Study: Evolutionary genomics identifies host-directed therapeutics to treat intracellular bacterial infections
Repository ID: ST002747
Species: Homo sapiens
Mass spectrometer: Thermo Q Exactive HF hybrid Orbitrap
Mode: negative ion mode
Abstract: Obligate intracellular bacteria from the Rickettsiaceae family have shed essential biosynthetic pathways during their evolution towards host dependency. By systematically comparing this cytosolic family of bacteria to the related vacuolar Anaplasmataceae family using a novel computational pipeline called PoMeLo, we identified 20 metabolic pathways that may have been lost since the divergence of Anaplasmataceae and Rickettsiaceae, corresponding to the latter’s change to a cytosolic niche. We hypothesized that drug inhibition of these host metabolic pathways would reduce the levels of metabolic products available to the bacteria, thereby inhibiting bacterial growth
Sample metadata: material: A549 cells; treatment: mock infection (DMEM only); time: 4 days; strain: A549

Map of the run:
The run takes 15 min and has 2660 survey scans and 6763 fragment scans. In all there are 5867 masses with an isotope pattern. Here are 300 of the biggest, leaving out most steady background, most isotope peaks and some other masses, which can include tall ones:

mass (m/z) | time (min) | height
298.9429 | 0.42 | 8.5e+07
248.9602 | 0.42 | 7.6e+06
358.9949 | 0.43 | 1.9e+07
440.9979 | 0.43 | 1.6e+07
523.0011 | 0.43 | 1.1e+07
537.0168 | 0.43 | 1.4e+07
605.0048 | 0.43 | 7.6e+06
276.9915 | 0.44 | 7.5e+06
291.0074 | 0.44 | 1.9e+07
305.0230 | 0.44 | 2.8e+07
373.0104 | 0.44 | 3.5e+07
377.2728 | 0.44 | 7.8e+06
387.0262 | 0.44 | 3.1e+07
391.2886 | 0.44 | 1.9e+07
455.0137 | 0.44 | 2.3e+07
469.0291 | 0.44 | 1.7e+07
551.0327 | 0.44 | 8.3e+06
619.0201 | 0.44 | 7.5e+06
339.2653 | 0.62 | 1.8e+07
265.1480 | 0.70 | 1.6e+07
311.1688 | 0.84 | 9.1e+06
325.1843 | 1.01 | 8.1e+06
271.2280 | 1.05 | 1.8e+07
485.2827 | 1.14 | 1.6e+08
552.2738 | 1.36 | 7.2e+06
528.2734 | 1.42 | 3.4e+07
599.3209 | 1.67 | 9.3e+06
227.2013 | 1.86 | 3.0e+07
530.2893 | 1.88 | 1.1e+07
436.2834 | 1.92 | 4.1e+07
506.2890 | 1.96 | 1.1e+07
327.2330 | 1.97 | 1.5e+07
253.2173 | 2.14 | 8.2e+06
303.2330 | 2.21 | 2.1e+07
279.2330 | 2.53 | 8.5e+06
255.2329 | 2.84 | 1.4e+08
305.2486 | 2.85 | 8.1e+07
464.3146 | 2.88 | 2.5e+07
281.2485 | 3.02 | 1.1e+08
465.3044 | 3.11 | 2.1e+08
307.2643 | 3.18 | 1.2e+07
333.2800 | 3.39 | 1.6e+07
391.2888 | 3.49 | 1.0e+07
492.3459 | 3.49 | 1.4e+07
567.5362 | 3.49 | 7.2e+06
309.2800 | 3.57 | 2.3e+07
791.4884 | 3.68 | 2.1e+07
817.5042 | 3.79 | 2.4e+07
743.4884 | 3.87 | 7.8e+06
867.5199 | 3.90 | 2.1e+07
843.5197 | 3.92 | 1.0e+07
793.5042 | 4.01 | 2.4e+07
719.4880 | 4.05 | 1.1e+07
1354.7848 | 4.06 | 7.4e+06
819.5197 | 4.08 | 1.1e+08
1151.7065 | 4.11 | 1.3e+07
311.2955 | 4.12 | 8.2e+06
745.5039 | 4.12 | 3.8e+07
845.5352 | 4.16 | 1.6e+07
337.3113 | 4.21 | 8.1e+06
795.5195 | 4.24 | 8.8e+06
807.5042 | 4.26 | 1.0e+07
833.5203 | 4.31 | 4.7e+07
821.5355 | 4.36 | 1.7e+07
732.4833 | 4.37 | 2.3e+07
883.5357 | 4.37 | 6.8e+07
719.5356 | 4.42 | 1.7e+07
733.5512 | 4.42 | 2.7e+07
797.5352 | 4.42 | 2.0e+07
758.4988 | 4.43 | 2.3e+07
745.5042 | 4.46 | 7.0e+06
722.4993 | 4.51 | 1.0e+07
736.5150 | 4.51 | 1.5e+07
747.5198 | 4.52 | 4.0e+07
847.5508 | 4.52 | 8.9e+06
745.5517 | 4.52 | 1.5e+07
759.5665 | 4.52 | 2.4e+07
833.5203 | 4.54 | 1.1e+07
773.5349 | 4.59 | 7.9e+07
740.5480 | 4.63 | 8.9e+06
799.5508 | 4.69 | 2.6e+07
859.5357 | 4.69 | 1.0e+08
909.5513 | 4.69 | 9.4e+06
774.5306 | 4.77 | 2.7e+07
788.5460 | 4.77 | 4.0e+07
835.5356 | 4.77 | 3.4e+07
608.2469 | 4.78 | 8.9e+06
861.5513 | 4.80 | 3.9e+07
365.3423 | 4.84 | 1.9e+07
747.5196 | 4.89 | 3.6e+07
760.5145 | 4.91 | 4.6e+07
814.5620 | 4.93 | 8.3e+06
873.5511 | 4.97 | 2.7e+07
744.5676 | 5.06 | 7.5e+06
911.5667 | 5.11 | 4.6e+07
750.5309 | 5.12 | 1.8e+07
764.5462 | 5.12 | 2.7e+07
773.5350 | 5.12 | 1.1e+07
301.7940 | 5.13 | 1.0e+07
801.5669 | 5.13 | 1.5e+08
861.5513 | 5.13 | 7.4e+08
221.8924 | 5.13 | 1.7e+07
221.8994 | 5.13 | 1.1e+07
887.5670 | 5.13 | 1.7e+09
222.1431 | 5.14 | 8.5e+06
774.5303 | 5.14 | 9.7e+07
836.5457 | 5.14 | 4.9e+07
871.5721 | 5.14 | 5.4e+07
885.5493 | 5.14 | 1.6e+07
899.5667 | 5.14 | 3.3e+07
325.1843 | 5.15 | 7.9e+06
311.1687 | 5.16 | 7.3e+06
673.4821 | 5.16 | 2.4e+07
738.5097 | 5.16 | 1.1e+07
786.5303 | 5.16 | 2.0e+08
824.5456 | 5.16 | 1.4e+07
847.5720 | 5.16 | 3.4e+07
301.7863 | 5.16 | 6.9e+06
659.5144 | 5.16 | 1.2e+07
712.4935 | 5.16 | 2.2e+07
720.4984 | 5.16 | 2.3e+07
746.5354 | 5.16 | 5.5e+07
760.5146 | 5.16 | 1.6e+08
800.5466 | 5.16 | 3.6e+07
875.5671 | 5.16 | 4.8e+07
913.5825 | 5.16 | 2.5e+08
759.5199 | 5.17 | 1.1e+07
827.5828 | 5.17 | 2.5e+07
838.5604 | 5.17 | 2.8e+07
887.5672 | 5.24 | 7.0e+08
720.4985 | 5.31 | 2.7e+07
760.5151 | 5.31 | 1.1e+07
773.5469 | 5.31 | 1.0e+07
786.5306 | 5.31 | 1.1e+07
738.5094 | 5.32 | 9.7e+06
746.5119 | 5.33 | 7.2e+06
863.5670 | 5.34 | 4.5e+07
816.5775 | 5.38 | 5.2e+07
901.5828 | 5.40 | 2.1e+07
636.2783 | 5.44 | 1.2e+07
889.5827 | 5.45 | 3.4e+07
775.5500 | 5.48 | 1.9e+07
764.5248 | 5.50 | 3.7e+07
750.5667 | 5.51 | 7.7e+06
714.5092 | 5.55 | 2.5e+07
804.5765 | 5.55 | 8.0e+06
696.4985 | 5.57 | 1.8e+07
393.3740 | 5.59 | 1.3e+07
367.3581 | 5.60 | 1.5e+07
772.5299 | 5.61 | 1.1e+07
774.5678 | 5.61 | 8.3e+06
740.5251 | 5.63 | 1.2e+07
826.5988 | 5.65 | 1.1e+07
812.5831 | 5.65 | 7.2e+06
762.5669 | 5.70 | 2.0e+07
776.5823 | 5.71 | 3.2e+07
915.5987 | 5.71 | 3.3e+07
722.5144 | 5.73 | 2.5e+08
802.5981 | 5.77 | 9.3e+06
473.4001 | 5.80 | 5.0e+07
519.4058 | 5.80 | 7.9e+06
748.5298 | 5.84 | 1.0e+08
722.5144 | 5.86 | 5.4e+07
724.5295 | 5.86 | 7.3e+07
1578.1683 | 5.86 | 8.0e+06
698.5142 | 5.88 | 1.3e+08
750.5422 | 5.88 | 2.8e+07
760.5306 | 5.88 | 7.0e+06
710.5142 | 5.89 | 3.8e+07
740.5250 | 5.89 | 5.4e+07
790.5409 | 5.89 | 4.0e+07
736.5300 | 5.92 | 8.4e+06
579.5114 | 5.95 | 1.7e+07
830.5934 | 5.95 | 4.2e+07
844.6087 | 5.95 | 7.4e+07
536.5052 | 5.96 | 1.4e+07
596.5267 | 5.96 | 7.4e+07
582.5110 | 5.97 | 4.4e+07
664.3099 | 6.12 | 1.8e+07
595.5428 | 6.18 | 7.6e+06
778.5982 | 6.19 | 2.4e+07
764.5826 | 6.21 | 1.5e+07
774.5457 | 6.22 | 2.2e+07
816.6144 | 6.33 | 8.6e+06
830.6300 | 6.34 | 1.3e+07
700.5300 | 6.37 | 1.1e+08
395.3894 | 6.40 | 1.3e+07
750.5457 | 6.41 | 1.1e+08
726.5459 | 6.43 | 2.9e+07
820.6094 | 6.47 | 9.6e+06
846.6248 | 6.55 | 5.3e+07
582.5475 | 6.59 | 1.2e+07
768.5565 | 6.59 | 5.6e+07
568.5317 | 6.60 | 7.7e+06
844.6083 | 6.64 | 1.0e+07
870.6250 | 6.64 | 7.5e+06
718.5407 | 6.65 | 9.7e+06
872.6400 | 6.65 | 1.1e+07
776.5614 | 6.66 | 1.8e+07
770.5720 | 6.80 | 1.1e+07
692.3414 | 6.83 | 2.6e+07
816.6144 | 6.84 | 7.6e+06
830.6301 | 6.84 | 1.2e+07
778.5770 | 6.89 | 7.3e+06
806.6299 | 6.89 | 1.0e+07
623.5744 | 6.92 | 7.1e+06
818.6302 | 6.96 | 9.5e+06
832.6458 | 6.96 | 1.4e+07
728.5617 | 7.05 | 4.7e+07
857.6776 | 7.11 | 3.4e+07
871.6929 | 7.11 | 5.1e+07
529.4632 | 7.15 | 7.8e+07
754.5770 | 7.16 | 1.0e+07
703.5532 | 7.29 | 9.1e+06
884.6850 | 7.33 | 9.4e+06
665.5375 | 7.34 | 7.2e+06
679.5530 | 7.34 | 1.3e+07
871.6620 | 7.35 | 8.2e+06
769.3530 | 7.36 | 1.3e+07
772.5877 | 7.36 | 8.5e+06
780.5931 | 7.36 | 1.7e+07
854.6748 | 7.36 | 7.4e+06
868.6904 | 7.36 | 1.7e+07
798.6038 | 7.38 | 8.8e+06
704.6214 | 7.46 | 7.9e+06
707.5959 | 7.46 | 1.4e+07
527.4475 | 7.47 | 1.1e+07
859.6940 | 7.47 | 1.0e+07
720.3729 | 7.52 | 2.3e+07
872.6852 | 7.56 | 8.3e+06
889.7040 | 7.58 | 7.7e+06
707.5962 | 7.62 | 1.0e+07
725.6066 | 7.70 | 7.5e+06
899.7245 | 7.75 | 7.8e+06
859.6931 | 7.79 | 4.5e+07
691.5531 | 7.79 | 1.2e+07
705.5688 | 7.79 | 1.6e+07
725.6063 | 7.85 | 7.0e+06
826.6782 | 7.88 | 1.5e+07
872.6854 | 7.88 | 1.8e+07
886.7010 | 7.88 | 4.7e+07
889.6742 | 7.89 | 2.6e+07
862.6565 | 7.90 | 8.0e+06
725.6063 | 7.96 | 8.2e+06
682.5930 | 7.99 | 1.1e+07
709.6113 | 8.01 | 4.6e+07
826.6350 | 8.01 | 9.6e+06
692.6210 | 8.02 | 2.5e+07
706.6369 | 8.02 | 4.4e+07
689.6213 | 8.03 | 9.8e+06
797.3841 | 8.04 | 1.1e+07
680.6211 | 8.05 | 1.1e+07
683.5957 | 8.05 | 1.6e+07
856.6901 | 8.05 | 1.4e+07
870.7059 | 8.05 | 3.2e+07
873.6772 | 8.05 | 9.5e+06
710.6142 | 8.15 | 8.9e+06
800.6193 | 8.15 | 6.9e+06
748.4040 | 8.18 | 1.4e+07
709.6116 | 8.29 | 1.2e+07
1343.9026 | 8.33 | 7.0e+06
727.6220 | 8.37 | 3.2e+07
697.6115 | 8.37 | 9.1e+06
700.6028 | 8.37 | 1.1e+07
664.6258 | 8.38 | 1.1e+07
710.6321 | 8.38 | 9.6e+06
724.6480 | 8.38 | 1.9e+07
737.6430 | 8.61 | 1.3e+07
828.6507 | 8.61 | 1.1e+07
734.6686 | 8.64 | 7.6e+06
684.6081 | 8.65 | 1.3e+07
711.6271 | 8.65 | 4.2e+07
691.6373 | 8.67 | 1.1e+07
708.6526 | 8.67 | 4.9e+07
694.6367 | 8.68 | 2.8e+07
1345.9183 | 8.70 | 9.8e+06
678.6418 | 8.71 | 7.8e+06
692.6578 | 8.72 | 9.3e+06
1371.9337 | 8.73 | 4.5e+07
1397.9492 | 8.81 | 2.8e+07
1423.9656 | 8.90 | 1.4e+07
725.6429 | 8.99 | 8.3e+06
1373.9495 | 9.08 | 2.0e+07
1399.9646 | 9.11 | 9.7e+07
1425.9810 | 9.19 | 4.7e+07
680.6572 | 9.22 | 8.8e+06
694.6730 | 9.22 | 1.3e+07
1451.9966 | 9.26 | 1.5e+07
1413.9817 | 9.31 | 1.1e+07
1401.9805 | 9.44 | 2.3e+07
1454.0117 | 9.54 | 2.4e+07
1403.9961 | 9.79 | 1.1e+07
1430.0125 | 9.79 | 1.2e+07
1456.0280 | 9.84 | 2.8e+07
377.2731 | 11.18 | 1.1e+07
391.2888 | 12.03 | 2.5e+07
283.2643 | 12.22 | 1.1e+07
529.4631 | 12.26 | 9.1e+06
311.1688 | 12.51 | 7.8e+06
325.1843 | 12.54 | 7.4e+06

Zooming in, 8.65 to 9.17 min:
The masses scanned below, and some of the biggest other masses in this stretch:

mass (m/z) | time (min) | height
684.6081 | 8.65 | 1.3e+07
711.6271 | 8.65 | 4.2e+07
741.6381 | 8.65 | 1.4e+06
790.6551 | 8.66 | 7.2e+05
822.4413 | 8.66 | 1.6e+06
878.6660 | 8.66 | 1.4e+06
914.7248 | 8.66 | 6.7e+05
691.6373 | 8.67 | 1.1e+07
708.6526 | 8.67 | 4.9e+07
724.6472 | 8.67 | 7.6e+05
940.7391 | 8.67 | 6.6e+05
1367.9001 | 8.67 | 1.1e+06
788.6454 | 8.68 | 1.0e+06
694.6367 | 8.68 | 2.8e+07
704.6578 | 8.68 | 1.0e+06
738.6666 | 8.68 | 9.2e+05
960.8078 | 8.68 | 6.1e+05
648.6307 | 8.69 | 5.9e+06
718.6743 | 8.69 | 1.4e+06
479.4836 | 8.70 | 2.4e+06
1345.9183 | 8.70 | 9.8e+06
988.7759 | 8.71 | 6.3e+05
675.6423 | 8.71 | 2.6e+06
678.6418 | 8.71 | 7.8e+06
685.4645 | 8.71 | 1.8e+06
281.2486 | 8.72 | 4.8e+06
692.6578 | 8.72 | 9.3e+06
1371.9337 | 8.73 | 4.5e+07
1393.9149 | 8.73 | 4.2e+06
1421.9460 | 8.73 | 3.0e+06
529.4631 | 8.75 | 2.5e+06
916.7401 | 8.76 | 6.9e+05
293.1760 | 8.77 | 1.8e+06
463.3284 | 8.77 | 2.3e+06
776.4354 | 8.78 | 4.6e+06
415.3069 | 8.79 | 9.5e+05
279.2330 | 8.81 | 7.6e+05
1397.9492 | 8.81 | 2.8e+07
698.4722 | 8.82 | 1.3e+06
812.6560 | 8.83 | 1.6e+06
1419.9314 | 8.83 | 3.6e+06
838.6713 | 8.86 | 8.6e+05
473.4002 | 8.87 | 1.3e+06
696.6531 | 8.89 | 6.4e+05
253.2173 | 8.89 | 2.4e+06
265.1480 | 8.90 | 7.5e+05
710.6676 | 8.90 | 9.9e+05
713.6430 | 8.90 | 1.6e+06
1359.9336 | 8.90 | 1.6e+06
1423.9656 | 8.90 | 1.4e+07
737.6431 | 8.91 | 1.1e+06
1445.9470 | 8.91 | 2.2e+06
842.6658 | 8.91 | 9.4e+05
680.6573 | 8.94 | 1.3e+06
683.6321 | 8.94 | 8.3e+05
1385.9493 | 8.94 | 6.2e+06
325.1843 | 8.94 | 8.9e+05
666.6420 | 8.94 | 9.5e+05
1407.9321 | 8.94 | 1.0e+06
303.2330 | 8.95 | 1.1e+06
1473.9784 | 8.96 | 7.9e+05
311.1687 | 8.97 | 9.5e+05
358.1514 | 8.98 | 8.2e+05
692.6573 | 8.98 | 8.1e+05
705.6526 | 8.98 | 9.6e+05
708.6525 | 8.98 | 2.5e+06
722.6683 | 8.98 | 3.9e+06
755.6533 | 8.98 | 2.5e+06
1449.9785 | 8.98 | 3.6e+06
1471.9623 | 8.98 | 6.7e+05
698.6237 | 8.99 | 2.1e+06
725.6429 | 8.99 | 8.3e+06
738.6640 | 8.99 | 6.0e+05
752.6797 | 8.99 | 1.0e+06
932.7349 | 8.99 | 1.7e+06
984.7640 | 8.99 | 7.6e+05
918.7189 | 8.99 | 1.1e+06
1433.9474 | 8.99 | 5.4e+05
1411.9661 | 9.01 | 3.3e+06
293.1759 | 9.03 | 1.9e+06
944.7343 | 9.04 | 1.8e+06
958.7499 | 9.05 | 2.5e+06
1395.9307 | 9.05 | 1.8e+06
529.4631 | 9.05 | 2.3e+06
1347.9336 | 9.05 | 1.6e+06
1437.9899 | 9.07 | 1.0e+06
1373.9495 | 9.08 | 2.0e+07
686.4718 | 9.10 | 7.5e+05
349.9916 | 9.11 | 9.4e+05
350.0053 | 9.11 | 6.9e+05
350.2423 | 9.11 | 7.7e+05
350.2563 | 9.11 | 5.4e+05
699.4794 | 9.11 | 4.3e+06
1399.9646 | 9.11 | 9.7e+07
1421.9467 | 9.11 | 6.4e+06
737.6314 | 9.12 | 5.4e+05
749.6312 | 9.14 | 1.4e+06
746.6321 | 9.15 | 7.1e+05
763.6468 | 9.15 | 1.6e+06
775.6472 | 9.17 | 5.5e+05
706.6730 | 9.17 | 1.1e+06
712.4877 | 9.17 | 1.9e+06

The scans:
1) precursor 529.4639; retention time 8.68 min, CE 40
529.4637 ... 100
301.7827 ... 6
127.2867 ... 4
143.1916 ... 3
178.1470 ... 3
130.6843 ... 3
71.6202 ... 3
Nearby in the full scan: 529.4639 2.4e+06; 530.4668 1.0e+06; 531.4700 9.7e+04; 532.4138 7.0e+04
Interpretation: Best ion formula, uncertain: C35H61O3-. This scan alone may not settle the call.

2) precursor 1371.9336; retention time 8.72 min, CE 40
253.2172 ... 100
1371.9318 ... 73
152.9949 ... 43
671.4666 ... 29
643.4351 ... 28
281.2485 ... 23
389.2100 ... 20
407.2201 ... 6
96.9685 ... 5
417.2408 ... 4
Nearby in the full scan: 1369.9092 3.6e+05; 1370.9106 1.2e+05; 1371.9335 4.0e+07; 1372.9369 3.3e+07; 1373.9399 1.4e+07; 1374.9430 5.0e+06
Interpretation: Best ion formula, uncertain: C75H137O17P2-.

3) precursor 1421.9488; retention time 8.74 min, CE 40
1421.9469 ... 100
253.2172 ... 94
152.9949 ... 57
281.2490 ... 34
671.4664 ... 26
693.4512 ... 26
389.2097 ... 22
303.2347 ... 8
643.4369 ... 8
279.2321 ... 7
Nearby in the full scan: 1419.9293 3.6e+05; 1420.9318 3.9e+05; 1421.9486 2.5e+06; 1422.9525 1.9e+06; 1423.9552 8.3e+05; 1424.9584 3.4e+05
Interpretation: Best ion formula, uncertain: C79H139O17P2-. Likely class: Glycerophospholipids. This scan alone may not settle the call.

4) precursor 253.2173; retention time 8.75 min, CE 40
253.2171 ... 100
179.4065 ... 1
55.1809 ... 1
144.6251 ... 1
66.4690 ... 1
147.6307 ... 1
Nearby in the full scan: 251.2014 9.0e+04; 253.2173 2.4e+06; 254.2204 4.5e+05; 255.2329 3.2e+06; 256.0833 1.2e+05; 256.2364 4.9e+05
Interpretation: Best ion formula, uncertain: C16H29O2-. This scan alone may not settle the call.

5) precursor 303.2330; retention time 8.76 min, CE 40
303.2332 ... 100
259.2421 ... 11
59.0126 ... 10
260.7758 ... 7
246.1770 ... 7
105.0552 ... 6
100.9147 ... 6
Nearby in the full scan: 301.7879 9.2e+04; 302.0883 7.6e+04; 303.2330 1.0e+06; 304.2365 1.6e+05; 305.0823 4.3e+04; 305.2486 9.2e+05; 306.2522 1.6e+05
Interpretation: Mass differences fit CO2 to 259.2421. Best ion formula, uncertain: C20H31O2-.

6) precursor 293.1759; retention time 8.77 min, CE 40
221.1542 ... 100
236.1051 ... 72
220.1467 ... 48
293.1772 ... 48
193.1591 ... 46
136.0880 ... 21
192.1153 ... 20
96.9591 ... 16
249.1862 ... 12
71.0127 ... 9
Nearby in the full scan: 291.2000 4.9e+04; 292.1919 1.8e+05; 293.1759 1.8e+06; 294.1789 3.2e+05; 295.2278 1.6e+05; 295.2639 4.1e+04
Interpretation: Formula only (level 4): ion C17H25O4-; adduct uncertain.

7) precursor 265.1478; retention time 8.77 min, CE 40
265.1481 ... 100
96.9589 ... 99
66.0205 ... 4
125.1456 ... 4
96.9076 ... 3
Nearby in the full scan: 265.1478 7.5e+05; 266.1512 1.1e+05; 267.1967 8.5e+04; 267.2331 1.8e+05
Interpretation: Best ion formula, uncertain: C12H25O4S-. This scan alone may not settle the call.

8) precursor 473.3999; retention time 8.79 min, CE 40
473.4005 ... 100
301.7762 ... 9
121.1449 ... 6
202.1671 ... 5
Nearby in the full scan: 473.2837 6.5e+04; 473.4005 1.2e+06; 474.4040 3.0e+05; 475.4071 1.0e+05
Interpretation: Best ion formula, uncertain: C31H53O3-. This scan alone may not settle the call.

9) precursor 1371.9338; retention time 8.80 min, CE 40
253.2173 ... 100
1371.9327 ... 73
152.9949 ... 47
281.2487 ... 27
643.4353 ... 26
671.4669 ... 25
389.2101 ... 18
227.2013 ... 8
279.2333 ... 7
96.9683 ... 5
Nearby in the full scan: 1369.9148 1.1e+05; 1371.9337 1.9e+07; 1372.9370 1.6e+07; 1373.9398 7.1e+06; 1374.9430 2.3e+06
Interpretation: Best ion formula, uncertain: C75H137O17P2-.

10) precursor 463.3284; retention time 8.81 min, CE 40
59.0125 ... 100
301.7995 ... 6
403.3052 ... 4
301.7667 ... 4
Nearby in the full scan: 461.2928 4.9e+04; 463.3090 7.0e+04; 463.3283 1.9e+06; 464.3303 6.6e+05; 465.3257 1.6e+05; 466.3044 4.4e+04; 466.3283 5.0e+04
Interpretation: Best ion formula, uncertain: C24H47O8-. This scan alone may not settle the call.

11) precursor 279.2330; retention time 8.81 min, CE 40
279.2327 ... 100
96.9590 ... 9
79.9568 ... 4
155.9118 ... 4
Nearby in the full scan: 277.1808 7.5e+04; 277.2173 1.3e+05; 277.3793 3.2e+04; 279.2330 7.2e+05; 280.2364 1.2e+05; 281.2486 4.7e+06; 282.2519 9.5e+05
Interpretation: Best ion formula, uncertain: C18H31O2-. This scan alone may not settle the call.

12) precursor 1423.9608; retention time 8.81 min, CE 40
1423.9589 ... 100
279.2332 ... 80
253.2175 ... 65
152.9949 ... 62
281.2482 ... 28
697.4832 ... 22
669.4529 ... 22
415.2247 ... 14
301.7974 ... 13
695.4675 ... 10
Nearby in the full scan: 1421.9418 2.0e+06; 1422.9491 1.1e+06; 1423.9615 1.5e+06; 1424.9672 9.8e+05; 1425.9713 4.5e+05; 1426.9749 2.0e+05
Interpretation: Best ion formula, uncertain: C79H141O17P2-.

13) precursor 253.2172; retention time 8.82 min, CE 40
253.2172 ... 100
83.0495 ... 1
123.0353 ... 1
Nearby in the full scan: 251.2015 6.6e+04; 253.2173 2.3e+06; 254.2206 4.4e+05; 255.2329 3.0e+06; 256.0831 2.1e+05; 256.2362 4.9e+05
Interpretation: Best ion formula, uncertain: C16H29O2-. This scan alone may not settle the call.

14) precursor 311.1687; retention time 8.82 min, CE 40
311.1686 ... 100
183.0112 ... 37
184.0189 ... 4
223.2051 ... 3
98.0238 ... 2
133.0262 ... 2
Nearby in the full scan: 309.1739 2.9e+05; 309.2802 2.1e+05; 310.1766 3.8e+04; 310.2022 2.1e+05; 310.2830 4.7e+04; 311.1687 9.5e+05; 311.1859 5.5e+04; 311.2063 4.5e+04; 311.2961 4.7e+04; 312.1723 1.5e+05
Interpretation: Best ion formula, uncertain: C17H27O3S-.
Candidates for C17H28O3S [M-H]-, with the chance of each: 4-undecan-3-ylbenzenesulfonic acid, CCCCCCCCC(CC)c1ccc(S(=O)(=O)O)cc1 (6%); C11-LAS, CCCCCCC(CCCC)c1ccc(S(=O)(=O)O)cc1 (6%); 4-undecan-2-ylbenzenesulfonic acid, CCCCCCCCCC(C)c1ccc(S(=O)(=O)O)cc1 (6%); 4-undecan-4-ylbenzenesulfonic acid, CCCCCCCC(CCC)c1ccc(S(=O)(=O)O)cc1 (in silico) (3%); 4-undecan-6-ylbenzenesulfonic acid, CCCCCC(CCCCC)c1ccc(S(=O)(=O)O)cc1 (3%); not listed (76%)

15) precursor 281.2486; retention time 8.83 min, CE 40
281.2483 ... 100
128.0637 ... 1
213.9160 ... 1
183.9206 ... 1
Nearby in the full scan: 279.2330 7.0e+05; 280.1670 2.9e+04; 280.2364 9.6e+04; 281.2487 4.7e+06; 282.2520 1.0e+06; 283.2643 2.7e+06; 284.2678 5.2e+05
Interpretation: Best ion formula, uncertain: C18H33O2-. This scan alone may not settle the call.

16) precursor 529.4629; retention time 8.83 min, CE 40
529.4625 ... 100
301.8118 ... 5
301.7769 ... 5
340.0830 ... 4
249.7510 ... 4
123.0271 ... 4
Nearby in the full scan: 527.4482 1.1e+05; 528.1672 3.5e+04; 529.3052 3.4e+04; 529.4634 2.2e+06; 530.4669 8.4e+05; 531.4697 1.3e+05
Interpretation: Best ion formula, uncertain: C35H61O3-. This scan alone may not settle the call.

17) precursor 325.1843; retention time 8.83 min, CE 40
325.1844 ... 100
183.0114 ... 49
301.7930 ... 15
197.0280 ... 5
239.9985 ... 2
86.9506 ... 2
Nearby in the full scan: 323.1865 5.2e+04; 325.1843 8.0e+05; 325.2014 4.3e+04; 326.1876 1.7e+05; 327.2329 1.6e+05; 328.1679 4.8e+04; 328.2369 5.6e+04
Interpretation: [M-H]- of C18H30O3S; a weak lead is Dodecylbenzenesulfonic acid, CCCCCCCCCCCCc1ccc(S(=O)(=O)O)cc1 or something close to it. Likely class: Benzene and substituted derivatives. This scan alone may not settle the call.
Candidates for C18H30O3S [M-H]-, with the chance of each: Dodecylbenzenesulfonic acid, CCCCCCCCCCCCc1ccc(S(=O)(=O)O)cc1 (39%); 4-dodecan-3-ylbenzenesulfonic acid, CCCCCCCCCC(CC)c1ccc(S(=O)(=O)O)cc1 (6%); 2-dodecylbenzenesulfonic acid, CCCCCCCCCCCCc1ccccc1S(=O)(=O)O (5%); not listed (50%)

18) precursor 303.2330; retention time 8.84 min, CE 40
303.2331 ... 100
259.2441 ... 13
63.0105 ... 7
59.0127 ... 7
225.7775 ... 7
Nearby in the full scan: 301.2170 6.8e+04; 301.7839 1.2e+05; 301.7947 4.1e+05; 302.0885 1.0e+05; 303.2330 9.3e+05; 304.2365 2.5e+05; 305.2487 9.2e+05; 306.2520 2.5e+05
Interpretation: Best ion formula, uncertain: C20H31O2-.

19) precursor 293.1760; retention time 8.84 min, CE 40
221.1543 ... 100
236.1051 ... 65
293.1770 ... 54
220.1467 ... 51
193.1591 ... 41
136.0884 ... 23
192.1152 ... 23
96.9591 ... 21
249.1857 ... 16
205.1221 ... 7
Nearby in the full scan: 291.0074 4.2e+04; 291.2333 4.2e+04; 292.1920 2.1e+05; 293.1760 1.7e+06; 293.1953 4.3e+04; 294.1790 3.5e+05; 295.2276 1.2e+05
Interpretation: Level 4: C17H25O4-.

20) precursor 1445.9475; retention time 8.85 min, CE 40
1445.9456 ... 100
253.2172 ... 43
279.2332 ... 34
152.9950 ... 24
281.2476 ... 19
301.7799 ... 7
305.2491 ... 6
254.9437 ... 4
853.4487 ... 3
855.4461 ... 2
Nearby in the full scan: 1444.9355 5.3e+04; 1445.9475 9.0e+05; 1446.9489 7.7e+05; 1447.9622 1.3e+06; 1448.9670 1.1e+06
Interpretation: Best ion formula, uncertain: C79H140NaO17P2-. Another ion of the same compound would help confirm this.

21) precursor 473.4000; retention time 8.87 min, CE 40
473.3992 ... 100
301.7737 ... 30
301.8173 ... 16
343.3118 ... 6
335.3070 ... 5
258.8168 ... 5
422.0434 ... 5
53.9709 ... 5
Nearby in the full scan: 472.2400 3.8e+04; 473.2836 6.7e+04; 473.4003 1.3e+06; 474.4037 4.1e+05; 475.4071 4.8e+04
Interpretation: Best ion formula, uncertain: C31H53O3-. This scan alone may not settle the call.

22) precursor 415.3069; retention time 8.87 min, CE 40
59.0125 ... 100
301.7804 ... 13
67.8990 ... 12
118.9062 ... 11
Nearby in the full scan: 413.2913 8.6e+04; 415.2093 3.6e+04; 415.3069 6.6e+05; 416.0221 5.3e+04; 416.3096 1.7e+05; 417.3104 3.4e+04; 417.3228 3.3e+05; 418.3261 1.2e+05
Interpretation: Best ion formula, uncertain: C23H43O6-.

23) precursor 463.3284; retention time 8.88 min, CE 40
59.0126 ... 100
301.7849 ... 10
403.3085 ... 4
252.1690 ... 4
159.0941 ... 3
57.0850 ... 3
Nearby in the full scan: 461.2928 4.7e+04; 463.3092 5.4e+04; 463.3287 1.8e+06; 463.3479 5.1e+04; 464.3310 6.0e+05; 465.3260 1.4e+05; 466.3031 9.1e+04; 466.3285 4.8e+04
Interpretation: Best ion formula, uncertain: C24H47O8-. This scan alone may not settle the call.

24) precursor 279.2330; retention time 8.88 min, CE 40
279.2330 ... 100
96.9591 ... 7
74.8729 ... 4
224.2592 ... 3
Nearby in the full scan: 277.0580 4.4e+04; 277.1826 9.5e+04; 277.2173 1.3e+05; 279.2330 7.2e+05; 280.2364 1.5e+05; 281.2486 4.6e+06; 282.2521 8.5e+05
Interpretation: Best ion formula, uncertain: C18H31O2-. This scan alone may not settle the call.

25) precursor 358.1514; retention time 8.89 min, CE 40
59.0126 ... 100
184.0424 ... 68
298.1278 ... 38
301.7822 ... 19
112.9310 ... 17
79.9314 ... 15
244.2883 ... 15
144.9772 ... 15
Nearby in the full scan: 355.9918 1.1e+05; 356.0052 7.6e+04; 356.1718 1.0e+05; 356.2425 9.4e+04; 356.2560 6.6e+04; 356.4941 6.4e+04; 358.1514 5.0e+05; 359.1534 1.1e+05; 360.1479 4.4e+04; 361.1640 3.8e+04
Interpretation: Best ion formula, uncertain: C16H24NO8-.

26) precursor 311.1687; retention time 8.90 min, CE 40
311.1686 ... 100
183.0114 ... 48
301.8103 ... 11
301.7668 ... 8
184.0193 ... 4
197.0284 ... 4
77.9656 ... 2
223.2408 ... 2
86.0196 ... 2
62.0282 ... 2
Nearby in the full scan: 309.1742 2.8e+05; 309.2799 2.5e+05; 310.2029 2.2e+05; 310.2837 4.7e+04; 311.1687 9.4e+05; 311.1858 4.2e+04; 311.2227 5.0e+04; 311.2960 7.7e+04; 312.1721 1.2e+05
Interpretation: C17H27O3S-; most likely C17H28O3S as [M-H]-. No structure assigned. Likely class: Benzene and substituted derivatives.
Candidates for C17H28O3S [M-H]-, with the chance of each: 4-undecan-3-ylbenzenesulfonic acid, CCCCCCCCC(CC)c1ccc(S(=O)(=O)O)cc1 (13%); 4-undecan-6-ylbenzenesulfonic acid, CCCCCC(CCCCC)c1ccc(S(=O)(=O)O)cc1 (11%); C11-LAS, CCCCCCC(CCCC)c1ccc(S(=O)(=O)O)cc1 (7%); 4-undecan-2-ylbenzenesulfonic acid, CCCCCCCCCC(C)c1ccc(S(=O)(=O)O)cc1 (7%); not listed (62%)

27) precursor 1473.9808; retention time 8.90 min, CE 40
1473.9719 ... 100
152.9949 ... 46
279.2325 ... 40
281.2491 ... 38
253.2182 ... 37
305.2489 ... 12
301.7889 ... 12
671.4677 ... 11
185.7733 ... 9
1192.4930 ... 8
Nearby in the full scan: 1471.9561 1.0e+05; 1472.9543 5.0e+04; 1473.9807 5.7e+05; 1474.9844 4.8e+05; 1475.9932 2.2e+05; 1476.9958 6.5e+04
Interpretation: Best ion formula, uncertain: C83H143O17P2-. This scan alone may not settle the call.

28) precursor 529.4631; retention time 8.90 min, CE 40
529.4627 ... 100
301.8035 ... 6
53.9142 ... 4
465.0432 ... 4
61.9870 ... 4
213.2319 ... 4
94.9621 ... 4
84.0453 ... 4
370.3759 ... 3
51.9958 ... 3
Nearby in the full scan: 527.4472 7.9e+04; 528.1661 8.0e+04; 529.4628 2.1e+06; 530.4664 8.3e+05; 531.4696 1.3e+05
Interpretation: Best ion formula, uncertain: C35H61O3-. This scan alone may not settle the call.

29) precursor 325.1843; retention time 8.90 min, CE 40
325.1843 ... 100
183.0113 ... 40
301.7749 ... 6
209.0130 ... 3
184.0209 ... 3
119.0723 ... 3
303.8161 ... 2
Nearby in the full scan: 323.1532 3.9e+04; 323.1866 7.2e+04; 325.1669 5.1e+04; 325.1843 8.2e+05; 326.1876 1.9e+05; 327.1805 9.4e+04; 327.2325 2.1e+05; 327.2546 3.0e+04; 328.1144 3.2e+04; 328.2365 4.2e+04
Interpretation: [M-H]- of C18H30O3S; a weak lead is Dodecylbenzenesulfonic acid, CCCCCCCCCCCCc1ccc(S(=O)(=O)O)cc1 or something close to it.

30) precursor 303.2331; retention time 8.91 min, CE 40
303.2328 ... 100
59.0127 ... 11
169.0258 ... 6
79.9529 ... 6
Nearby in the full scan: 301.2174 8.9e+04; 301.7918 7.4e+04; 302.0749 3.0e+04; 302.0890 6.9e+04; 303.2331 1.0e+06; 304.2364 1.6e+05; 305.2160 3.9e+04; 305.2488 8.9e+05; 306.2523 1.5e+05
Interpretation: Best ion formula, uncertain: C20H31O2-. Possibly formed in the source.

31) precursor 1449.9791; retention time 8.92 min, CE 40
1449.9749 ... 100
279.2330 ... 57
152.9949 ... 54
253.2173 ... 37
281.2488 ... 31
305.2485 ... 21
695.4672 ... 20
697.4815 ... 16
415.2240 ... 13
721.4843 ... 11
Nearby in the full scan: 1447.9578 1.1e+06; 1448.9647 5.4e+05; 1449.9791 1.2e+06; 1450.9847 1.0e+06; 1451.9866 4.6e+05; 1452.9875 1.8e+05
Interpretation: Best ion formula, uncertain: C81H143O17P2-. Likely class: Glycerophospholipids.

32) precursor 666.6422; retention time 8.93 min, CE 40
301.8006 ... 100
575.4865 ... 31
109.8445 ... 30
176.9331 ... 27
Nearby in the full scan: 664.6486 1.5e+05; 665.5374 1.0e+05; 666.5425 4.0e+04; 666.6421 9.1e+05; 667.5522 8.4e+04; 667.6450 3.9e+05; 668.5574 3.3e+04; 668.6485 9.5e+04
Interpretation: Best ion formula, uncertain: C42H84NO4-. Some main peaks are unassigned, so the spectrum may be mixed.

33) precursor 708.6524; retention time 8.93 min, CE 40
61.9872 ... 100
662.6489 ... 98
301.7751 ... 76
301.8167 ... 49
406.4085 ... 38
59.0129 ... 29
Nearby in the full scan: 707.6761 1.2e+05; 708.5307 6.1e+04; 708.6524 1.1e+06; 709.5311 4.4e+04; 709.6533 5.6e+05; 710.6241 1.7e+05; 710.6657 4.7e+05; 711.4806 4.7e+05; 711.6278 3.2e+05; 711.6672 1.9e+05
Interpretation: Composition C44H86NO5-; not identified further. This scan alone may not settle the call.

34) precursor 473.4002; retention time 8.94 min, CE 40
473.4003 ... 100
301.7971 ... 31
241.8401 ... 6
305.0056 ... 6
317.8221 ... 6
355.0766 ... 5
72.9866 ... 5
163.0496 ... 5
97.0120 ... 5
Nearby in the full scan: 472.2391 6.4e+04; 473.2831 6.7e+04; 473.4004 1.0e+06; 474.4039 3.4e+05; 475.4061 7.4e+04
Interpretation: Best ion formula, uncertain: C31H53O3-. This scan alone may not settle the call.

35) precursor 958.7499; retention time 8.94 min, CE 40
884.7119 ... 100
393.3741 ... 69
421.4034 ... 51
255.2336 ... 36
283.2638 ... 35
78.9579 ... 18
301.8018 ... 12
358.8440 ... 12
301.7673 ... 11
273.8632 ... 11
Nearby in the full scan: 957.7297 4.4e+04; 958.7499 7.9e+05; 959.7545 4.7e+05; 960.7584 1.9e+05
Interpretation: Fragments are those of a phosphatidylcholine. Mass fits PC 18:0_26:1, C52H102NO8P, as [M+CH3COO]-. Chain lengths come from the fragments; sn-positions and double-bond positions are open.

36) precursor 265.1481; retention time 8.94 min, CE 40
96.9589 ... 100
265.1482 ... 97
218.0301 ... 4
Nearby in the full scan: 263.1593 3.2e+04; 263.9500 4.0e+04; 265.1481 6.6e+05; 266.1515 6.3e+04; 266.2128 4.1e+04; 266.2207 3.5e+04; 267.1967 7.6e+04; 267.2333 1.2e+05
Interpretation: Composition C12H25O4S-; not identified further. This scan alone may not settle the call.

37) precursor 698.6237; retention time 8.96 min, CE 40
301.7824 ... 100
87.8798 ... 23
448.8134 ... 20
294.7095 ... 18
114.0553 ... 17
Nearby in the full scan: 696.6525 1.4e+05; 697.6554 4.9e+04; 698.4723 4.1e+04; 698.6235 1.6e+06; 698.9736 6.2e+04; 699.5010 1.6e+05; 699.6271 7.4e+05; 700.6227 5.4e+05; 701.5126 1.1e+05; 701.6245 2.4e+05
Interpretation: Appears at about the same time as scan 33, and together they fit one molecule, C43H85NO3, as [M+HCOO]- there and [M+Cl]- here. From this scan alone: Likely inorganic or metal-containing ion.

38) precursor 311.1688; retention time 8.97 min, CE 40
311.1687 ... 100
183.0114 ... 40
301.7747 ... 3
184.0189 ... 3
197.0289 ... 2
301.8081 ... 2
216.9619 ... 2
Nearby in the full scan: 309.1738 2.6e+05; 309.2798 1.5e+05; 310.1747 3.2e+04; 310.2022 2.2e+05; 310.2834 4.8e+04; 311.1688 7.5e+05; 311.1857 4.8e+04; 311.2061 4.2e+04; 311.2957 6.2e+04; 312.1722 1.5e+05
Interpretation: C17H27O3S-; most likely C17H28O3S as [M-H]-. No structure assigned. Likely class: Benzene and substituted derivatives.
Candidates for C17H28O3S [M-H]-, with the chance of each: 4-undecan-3-ylbenzenesulfonic acid, CCCCCCCCC(CC)c1ccc(S(=O)(=O)O)cc1 (13%); 4-undecan-6-ylbenzenesulfonic acid, CCCCCC(CCCCC)c1ccc(S(=O)(=O)O)cc1 (11%); C11-LAS, CCCCCCC(CCCC)c1ccc(S(=O)(=O)O)cc1 (7%); 4-undecan-2-ylbenzenesulfonic acid, CCCCCCCCCC(C)c1ccc(S(=O)(=O)O)cc1 (7%); not listed (62%)

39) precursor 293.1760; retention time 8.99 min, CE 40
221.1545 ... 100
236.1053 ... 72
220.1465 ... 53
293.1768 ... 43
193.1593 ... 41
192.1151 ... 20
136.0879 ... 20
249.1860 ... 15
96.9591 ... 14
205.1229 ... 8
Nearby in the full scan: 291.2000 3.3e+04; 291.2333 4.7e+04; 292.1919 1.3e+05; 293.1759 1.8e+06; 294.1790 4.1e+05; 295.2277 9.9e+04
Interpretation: Precursor ion composition C17H25O4-; no structure assigned.

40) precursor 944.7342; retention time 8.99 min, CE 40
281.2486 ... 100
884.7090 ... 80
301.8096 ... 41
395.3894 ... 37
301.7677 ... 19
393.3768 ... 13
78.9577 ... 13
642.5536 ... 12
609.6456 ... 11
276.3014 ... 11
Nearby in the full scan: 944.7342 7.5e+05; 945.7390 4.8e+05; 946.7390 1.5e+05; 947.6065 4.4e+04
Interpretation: Elutes with scan 35, and together they fit one molecule, C52H102NO8P, as [M+CH3COO]- there and [M+HCOO]- here. Fragments are those of a phosphatidylcholine. Mass fits PC 18:1_26:0, C52H102NO8P, as [M+HCOO]-.

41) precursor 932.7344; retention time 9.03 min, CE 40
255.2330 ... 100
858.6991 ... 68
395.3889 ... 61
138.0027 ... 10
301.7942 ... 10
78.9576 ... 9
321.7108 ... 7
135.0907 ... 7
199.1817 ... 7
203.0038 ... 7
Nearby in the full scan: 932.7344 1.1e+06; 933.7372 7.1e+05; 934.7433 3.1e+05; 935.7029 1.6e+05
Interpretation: Fragments are those of a phosphatidylcholine. Mass fits PC 16:0_26:0, C50H100NO8P, as [M+CH3COO]-. Branching and the place of the chain on the backbone are not determined.

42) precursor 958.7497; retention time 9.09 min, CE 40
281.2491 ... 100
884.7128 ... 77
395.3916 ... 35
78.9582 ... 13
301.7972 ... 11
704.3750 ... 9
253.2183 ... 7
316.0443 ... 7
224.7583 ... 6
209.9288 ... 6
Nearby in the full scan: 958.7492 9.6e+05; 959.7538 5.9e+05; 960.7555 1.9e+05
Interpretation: C54H105NO10P-; most likely C52H102NO8P as [M+CH3COO]-. No structure assigned. Likely class: Glycerophospholipids.

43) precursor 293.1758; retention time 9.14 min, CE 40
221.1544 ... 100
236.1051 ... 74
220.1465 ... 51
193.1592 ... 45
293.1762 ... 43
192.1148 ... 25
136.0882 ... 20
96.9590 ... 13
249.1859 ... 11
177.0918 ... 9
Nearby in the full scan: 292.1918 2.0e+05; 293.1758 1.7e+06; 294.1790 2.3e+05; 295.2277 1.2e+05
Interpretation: Level 4: C17H25O4-.

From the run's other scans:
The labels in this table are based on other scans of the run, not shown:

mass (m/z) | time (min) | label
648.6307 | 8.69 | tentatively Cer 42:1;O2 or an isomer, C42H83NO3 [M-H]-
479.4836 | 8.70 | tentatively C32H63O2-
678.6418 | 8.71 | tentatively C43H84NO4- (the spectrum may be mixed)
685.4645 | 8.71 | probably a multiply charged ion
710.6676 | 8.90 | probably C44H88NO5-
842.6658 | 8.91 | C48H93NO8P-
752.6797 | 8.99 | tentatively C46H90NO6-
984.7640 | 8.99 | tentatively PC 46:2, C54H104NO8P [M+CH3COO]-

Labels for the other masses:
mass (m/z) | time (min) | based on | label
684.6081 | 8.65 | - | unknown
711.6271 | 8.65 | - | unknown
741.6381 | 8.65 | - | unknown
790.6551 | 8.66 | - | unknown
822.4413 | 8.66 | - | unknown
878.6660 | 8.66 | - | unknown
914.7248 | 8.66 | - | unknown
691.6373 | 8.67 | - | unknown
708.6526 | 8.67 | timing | probably [M+CH3COO]- of the molecule that gives 648.6307 (tentatively Cer 42:1;O2 or an isomer)
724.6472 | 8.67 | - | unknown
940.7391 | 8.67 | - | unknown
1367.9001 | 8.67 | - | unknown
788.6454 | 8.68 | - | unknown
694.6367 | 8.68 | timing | probably [M+HCOO]- of the molecule that gives 648.6307 (tentatively Cer 42:1;O2 or an isomer)
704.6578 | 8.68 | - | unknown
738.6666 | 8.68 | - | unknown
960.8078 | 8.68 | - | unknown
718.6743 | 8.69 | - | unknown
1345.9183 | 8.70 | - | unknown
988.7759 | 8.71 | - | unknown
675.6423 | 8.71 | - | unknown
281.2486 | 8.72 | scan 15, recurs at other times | tentatively C18H33O2- (perhaps background, or a peak's tail)
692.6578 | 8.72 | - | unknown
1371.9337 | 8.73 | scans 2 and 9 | tentatively C75H137O17P2-
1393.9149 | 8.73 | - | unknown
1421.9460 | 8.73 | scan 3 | tentatively C79H139O17P2-
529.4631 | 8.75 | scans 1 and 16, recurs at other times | tentatively C35H61O3- (perhaps background, or a peak's tail)
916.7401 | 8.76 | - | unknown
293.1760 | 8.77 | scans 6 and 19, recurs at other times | C17H25O4- (perhaps background, or a peak's tail)
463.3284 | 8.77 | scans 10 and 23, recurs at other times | tentatively C24H47O8- (perhaps background, or a peak's tail)
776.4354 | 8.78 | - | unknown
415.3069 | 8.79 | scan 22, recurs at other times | tentatively C23H43O6- (perhaps background, or a peak's tail)
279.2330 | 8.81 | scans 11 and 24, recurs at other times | tentatively C18H31O2- (perhaps background, or a peak's tail)
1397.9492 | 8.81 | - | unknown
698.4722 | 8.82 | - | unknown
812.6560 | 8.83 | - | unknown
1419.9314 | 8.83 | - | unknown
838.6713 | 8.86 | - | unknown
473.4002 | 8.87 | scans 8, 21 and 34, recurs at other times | tentatively C31H53O3- (perhaps background, or a peak's tail)
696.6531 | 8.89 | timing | probably [M+HCOO]- of the molecule that gives 710.6676 (C42H85NO3)
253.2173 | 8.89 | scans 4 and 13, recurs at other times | tentatively C16H29O2- (perhaps background, or a peak's tail)
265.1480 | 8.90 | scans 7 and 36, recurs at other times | tentatively C12H25O4S- (perhaps background, or a peak's tail)
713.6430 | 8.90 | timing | probably [M+NO3]- of the molecule that gives 710.6676 (C42H85NO3)
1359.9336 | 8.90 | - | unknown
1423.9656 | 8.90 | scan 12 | tentatively C79H141O17P2-
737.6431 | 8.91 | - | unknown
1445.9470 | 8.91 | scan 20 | tentatively C79H140NaO17P2-
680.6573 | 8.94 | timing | probably [M+CH3COO]- of the molecule that gives 666.6420 (tentatively C41H83NO2)
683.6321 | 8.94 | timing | probably [M+NO3]- of the molecule that gives 666.6420 (tentatively C41H83NO2)
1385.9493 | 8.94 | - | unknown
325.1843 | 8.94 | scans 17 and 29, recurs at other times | tentatively Dodecylbenzenesulfonic acid or an isomer, C18H30O3S [M-H]-, usually a lab contaminant (perhaps background, or a peak's tail)
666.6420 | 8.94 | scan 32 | tentatively C42H84NO4- (the spectrum may be mixed), which with 680.6573 and 683.6321 fits [M+HCOO]- of C41H83NO2
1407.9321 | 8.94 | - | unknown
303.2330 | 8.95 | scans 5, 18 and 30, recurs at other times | tentatively C20H31O2- (perhaps background, or a peak's tail)
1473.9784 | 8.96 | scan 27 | tentatively C83H143O17P2-
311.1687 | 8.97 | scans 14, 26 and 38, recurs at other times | probably C17H28O3S [M-H]- (perhaps background, or a peak's tail)
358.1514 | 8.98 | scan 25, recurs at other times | tentatively C16H24NO8- (perhaps background, or a peak's tail)
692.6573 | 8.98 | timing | probably [M-H]- of the molecule that gives 752.6797 (tentatively C44H87NO4)
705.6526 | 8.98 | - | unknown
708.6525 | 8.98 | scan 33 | probably C44H86NO5-, which with 722.6683, 698.6237 and 725.6429 fits [M+HCOO]- of C43H85NO3
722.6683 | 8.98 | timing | probably [M+CH3COO]- of the molecule that gives 708.6525 (C43H85NO3)
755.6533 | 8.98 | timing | probably [M+NO3]- of the molecule that gives 752.6797 (tentatively C44H87NO4)
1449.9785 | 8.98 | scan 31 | tentatively C81H143O17P2-
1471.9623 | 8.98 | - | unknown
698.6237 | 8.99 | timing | probably [M+Cl]- of the molecule that gives 708.6525 (C43H85NO3)
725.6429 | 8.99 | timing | probably [M+NO3]- of the molecule that gives 708.6525 (C43H85NO3)
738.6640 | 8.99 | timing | probably [M+HCOO]- of the molecule that gives 752.6797 (tentatively C44H87NO4)
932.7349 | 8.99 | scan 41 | PC 16:0_26:0, C50H100NO8P [M+CH3COO]-
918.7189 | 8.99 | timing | probably [M+HCOO]- of the molecule that gives 932.7349 (PC 16:0_26:0)
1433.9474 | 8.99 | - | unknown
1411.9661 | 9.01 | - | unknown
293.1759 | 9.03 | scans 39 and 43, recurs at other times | C17H25O4- (perhaps background, or a peak's tail)
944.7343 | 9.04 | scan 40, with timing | probably [M+HCOO]- of the molecule that gives 958.7499 (PC 18:0_26:1)
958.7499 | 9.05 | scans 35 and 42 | PC 18:0_26:1, C52H102NO8P [M+CH3COO]-
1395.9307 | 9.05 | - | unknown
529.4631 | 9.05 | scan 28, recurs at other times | tentatively C35H61O3- (perhaps background, or a peak's tail)
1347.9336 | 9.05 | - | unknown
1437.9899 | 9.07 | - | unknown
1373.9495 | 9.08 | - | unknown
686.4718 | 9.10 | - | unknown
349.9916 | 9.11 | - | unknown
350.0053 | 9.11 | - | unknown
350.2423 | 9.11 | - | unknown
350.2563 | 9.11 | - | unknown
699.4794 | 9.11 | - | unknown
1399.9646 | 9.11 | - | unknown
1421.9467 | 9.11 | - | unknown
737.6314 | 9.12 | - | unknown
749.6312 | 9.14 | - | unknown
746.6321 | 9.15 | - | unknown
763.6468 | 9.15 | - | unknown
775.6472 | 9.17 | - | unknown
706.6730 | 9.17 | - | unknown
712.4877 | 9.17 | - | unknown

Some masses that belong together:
- At 8.69 min, 3 masses probably come from one molecule, tentatively Cer 42:1;O2 or an isomer (C42H83NO3): 648.6307 [M-H]-, 694.6367 [M+HCOO]- and 708.6526 [M+CH3COO]-.
- At 8.90 min, 3 masses probably come from one molecule, C42H85NO3: 710.6676 [M+CH3COO]-, 696.6531 [M+HCOO]- and 713.6430 [M+NO3]-.
- At 8.94 min, 3 masses probably come from one molecule, C41H83NO2: 666.6420 [M+HCOO]-, 680.6573 [M+CH3COO]- and 683.6321 [M+NO3]-.
- At 8.98 min, 4 masses probably come from one molecule, C43H85NO3: 708.6525 [M+HCOO]-, 722.6683 [M+CH3COO]-, 698.6237 [M+Cl]- and 725.6429 [M+NO3]-.
- At 8.99 min, 2 masses probably come from one molecule, PC 16:0_26:0 (C50H100NO8P): 932.7349 [M+CH3COO]- and 918.7189 [M+HCOO]-.
- At 8.99 min, 4 masses probably come from one molecule, C44H87NO4: 752.6797 [M+CH3COO]-, 692.6573 [M-H]-, 738.6640 [M+HCOO]- and 755.6533 [M+NO3]-.
- At 9.05 min, 2 masses probably come from one molecule, PC 18:0_26:1 (C52H102NO8P): 958.7499 [M+CH3COO]- and 944.7343 [M+HCOO]-.